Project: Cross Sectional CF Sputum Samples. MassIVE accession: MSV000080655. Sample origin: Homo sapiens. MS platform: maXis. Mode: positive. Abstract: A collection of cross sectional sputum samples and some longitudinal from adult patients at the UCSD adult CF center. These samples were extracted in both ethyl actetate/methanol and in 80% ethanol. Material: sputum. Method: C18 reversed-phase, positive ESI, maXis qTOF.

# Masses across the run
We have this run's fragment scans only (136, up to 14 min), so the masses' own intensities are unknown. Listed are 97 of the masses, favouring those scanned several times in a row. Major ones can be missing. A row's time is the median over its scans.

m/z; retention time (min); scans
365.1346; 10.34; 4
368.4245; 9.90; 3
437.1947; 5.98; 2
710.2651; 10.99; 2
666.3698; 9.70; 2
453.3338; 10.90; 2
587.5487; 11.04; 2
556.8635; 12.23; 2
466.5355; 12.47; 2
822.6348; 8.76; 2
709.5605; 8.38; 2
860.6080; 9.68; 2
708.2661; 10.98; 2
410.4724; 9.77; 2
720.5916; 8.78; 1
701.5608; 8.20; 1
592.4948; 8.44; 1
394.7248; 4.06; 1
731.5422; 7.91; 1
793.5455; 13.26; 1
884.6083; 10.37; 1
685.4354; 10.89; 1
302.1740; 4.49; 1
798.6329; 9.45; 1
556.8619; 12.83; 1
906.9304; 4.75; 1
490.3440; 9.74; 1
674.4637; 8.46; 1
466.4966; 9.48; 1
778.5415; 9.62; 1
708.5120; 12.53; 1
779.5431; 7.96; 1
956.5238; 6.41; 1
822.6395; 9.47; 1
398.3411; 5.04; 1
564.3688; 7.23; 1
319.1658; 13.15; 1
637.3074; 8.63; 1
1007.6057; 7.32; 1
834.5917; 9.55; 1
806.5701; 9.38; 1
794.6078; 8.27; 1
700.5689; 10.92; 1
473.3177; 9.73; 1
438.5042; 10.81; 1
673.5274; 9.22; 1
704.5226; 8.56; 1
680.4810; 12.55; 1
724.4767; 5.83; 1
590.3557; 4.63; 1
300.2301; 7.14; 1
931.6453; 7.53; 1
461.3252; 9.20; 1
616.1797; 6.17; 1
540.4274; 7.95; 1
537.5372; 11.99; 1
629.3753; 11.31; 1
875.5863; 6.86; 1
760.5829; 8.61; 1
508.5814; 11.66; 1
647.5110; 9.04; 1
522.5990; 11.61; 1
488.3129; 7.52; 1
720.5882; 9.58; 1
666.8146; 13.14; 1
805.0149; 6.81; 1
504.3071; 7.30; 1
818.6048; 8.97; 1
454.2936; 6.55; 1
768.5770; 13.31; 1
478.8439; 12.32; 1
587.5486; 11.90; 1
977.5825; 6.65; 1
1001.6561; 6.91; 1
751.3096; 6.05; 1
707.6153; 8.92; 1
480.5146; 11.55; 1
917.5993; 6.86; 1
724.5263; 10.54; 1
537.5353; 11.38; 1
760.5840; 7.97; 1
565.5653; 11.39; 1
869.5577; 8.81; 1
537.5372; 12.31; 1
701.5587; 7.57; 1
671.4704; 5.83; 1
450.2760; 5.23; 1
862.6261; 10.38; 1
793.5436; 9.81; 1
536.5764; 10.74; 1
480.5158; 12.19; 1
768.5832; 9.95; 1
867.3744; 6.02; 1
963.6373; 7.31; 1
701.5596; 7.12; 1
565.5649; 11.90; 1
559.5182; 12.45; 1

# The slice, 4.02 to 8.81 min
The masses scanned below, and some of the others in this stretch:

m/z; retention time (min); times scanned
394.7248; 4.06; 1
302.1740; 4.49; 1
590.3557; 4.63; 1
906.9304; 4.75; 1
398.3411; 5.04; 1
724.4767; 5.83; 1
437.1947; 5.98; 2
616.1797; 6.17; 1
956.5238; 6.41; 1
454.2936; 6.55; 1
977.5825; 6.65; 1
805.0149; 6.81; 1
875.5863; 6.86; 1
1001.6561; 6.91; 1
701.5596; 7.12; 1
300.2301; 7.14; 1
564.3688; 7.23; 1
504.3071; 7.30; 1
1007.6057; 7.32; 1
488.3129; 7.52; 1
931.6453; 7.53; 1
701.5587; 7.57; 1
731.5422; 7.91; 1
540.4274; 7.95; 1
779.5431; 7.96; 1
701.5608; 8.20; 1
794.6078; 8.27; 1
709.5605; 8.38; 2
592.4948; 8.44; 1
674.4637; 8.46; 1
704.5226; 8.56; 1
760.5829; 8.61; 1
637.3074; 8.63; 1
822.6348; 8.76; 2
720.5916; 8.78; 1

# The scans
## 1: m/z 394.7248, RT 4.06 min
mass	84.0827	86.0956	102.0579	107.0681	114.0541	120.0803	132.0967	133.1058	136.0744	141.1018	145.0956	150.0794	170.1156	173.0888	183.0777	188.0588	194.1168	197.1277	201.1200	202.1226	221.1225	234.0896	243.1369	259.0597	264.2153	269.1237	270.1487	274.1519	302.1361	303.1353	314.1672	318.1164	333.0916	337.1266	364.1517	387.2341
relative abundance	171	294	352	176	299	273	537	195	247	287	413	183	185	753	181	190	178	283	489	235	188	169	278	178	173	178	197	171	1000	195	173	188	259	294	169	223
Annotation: Fragments with one fitting formula: 120.0803 C8H10N+, 86.0956 C5H12N+. Commonly read as 120.0803 (phenylalanine immonium), 86.0956 (leucine or isoleucine immonium), though other structures fit.

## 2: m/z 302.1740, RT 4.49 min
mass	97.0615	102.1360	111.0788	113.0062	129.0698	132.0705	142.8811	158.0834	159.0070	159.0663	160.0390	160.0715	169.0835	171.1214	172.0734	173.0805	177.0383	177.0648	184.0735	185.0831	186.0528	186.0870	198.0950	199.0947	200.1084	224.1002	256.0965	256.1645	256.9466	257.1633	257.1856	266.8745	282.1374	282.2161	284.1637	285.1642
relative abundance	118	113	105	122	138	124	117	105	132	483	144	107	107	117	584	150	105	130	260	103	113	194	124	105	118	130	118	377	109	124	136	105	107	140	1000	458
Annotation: C18H24NO3+; most likely C18H23NO3 as [M+H]+. No structure assigned. Some main peaks are unassigned, so the spectrum may be mixed.

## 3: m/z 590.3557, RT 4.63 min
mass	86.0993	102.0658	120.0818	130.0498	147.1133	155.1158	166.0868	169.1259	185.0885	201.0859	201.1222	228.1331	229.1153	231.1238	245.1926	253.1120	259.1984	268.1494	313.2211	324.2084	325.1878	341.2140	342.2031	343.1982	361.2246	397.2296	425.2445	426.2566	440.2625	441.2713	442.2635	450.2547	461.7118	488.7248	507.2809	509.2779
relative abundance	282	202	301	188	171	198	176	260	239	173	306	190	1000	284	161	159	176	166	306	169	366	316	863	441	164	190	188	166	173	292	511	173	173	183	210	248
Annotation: Fragments with one fitting formula: 130.0498 C5H8NO3+, 120.0818 C8H10N+. Commonly read as 120.0818 (phenylalanine immonium), though other structures fit.

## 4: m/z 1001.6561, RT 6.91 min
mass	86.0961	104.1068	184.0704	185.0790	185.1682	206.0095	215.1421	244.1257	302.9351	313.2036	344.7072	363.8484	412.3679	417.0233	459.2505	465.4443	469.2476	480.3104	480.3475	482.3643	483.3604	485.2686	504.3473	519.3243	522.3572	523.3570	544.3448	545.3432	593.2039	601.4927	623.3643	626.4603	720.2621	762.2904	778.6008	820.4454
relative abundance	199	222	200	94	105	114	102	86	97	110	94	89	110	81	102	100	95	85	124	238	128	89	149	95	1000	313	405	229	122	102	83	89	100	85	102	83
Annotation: Fragments with one fitting formula: 104.1068 C5H14NO+, 86.0961 C5H12N+. Commonly read as 104.1068 (choline), though other structures fit.

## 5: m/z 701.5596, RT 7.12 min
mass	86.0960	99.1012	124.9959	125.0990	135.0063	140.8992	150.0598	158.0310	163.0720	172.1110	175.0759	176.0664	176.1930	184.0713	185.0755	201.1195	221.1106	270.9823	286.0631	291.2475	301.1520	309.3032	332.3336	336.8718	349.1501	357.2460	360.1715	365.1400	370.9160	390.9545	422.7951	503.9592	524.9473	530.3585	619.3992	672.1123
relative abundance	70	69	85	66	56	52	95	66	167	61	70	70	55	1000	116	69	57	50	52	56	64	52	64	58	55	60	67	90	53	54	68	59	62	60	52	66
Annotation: Composition C39H78N2O6P+; not identified further.

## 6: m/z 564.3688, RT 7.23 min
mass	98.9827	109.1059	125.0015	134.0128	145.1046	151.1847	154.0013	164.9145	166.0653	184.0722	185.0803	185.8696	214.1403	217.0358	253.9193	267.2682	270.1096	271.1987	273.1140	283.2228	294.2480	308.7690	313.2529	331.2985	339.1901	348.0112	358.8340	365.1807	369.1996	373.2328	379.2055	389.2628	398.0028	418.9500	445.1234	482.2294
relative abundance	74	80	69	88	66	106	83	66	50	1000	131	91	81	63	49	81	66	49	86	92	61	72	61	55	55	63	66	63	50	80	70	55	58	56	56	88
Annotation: Tentative composition C28H55NO8P+. This scan alone may not settle the call.
Peak formulas, by exact mass: m/z 166.0653 C12H8N+; m/z 185.0803 C9H13O4+; m/z 267.2682 C18H35O+; m/z 270.1096 C9H21NO6P+; m/z 331.2985 C23H39O+; m/z 373.2328 C16H38O7P+

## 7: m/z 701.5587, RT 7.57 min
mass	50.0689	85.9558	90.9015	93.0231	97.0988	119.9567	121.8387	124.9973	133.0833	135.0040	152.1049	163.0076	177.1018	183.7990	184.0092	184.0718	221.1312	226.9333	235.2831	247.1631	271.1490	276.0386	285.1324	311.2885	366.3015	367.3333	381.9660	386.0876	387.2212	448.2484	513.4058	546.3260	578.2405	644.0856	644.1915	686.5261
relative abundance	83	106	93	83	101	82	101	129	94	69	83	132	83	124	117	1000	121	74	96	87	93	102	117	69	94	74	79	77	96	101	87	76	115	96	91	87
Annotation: sphingomyelin; SM 34:2;O2; C39H77N2O6P; [M+H]+.
Peak formulas, by exact mass: m/z 124.9973 C4HN2O3+; m/z 177.1018 C10H13N2O+; m/z 271.1490 C21H19+; m/z 366.3015 C22H40NO3+

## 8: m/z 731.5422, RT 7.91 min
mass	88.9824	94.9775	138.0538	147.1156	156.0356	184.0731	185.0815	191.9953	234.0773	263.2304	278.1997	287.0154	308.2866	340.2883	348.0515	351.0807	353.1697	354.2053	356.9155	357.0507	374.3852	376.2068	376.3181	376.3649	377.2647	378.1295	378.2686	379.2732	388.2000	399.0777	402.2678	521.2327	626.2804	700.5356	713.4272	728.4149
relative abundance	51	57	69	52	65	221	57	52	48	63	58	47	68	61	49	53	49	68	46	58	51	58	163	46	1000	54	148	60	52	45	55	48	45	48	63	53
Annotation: Composition C42H76NaO8+; not identified further. This scan alone may not settle the call.
Peak formulas, by exact mass: m/z 185.0815 C9H13O4+; m/z 377.2647 C21H38NaO4+

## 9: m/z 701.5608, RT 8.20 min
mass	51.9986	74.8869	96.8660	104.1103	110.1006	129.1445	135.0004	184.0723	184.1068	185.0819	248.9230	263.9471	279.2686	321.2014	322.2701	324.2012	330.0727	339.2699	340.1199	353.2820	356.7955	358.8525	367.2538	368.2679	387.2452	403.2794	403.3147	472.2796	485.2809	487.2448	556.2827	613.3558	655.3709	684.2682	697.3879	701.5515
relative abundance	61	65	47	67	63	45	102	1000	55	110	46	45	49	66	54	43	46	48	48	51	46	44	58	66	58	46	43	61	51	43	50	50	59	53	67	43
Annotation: SM 34:2;O2, C39H77N2O6P, [M+H]+; sphingomyelin by its class-specific fragments.
Peak formulas, by exact mass: m/z 279.2686 C19H35O+; m/z 339.2699 C24H35O+; m/z 701.5515 precursor

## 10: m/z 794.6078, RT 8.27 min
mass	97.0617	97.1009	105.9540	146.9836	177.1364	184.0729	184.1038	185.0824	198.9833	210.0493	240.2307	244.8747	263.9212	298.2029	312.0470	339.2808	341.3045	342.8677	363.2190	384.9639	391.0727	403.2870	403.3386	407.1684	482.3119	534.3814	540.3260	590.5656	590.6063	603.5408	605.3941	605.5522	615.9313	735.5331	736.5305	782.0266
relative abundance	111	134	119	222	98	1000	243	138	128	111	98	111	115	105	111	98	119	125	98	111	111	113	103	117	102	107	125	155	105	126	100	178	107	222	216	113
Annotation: A weak lead: PC O-38:5, C46H84NO7P, [M+H]+. This scan alone may not settle the call.
Peak formulas, by exact mass: m/z 97.1009 C7H13+; m/z 146.9836 C4H4O4P+; m/z 240.2307 C15H30NO+; m/z 298.2029 C16H28NO4+; m/z 341.3045 C21H41O3+; m/z 403.3386 C30H43+; m/z 605.5522 C39H73O4+; m/z 735.5331 C43H76O7P+; m/z 736.5305 C42H75NO7P+

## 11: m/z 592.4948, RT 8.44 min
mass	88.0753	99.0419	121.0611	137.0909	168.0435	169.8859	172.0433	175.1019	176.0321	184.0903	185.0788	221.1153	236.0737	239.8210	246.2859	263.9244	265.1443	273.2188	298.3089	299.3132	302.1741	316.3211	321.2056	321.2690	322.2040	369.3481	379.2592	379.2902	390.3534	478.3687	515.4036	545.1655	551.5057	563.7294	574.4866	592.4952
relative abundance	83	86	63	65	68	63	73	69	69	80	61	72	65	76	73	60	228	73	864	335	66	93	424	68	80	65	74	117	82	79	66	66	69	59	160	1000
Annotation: Losses from the precursor: H2O to 574.4866. Fragments with one fitting formula: 88.0753 C4H10NO+.

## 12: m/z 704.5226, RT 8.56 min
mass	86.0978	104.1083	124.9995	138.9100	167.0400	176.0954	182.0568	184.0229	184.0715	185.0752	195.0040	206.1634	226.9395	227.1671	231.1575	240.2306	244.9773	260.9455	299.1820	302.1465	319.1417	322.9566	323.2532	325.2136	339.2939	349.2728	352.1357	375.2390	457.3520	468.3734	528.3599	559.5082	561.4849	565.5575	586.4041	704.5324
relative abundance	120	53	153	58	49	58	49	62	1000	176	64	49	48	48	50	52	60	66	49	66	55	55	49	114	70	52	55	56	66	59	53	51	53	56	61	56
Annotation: Lipid: PC 30:1 (C38H74NO8P, [M+H]+). Only the total of carbons and double bonds is known.
Peak formulas, by exact mass: m/z 124.9995 C2H6O4P+; m/z 182.0568 C5H13NO4P+; m/z 184.0229 C7H6NO5+; m/z 195.0040 C5H8O6P+; m/z 231.1575 C12H23O4+; m/z 240.2306 C15H30NO+; m/z 325.2136 C15H34O5P+; m/z 349.2728 C22H37O3+; m/z 559.5082 C37H67O3+; m/z 561.4849 C36H65O4+; m/z 565.5575 C37H73O3+

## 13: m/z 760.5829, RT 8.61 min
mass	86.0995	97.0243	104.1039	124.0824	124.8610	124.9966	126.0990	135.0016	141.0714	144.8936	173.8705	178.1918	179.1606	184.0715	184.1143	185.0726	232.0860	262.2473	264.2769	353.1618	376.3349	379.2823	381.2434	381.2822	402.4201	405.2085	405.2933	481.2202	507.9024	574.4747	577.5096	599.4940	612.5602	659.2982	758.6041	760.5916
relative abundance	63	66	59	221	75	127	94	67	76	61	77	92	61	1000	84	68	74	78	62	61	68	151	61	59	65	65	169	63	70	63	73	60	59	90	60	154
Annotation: Lipid: PC 34:1 (C42H82NO8P, [M+H]+).
Peak formulas, by exact mass: m/z 379.2823 C23H39O4+; m/z 381.2434 C25H33O3+; m/z 760.5916 precursor

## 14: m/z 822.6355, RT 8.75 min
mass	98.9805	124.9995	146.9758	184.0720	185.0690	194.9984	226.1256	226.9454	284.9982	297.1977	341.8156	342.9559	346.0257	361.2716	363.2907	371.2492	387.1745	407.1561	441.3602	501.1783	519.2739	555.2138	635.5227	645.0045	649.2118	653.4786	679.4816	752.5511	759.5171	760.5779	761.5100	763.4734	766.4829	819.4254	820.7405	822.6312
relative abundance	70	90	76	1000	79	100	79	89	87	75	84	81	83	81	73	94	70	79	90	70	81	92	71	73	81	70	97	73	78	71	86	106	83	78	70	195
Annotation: ether phosphatidylcholine; PC O-40:5; C48H88NO7P; [M+H]+. Only the total of carbons and double bonds is known.
Peak formulas, by exact mass: m/z 124.9995 C2H6O4P+; m/z 361.2716 C23H37O3+; m/z 363.2907 C23H39O3+; m/z 822.6312 precursor

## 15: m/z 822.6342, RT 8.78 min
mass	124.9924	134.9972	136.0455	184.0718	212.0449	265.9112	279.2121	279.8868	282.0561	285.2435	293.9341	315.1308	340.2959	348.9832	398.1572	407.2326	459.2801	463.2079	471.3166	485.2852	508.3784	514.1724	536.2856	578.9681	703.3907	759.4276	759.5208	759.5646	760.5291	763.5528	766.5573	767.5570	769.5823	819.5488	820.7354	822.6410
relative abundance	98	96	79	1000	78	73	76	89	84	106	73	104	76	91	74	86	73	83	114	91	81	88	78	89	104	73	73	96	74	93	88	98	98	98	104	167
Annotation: [M+H]+ of PC O-40:5, C48H88NO7P (rule-based lipid annotation).
Peak formulas, by exact mass: m/z 279.2121 C21H27+; m/z 285.2435 C17H33O3+; m/z 407.2326 C23H36O4P+; m/z 508.3784 C26H55NO6P+; m/z 759.5646 C46H80O6P+; m/z 822.6410 precursor

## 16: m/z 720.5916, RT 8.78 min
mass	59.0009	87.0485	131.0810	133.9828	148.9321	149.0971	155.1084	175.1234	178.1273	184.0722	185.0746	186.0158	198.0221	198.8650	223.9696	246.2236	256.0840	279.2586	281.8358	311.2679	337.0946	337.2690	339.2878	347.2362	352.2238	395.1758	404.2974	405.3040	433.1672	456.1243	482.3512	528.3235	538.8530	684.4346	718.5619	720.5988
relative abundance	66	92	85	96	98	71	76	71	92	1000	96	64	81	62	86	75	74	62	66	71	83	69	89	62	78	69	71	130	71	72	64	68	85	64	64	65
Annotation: [M+H]+ of PC O-32:0, C40H82NO7P (rule-based lipid annotation).
Peak formulas, by exact mass: m/z 149.0971 C10H13O+; m/z 186.0158 C3H9NO6P+; m/z 339.2878 C21H39O3+; m/z 352.2238 C16H35NO5P+

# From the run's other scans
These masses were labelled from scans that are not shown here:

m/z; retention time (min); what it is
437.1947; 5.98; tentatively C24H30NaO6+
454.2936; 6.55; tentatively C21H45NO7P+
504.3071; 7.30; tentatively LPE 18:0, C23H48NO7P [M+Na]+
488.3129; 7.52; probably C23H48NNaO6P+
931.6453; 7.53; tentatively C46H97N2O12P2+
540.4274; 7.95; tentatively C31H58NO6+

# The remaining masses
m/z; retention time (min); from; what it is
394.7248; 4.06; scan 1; unknown
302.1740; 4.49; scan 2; probably C18H23NO3 [M+H]+ (the spectrum may be mixed)
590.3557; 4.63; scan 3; unknown
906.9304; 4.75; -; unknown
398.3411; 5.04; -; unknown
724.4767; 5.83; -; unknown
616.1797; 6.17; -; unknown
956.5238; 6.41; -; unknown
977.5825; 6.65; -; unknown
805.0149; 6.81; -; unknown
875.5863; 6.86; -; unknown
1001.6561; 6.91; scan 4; unknown
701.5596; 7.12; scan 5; probably C39H78N2O6P+
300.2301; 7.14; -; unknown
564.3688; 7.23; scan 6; tentatively C28H55NO8P+
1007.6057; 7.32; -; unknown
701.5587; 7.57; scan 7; SM 34:2;O2, C39H77N2O6P [M+H]+
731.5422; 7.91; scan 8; probably C42H76NaO8+
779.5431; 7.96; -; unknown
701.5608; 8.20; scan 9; SM 34:2;O2, C39H77N2O6P [M+H]+
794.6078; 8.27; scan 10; tentatively PC O-38:5, C46H84NO7P [M+H]+
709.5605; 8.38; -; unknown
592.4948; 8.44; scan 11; unknown
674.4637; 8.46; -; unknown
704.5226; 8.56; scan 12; PC 30:1, C38H74NO8P [M+H]+
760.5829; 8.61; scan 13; PC 34:1, C42H82NO8P [M+H]+
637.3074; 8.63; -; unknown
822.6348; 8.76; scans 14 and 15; PC O-40:5, C48H88NO7P [M+H]+
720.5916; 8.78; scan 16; PC O-32:0, C40H82NO7P [M+H]+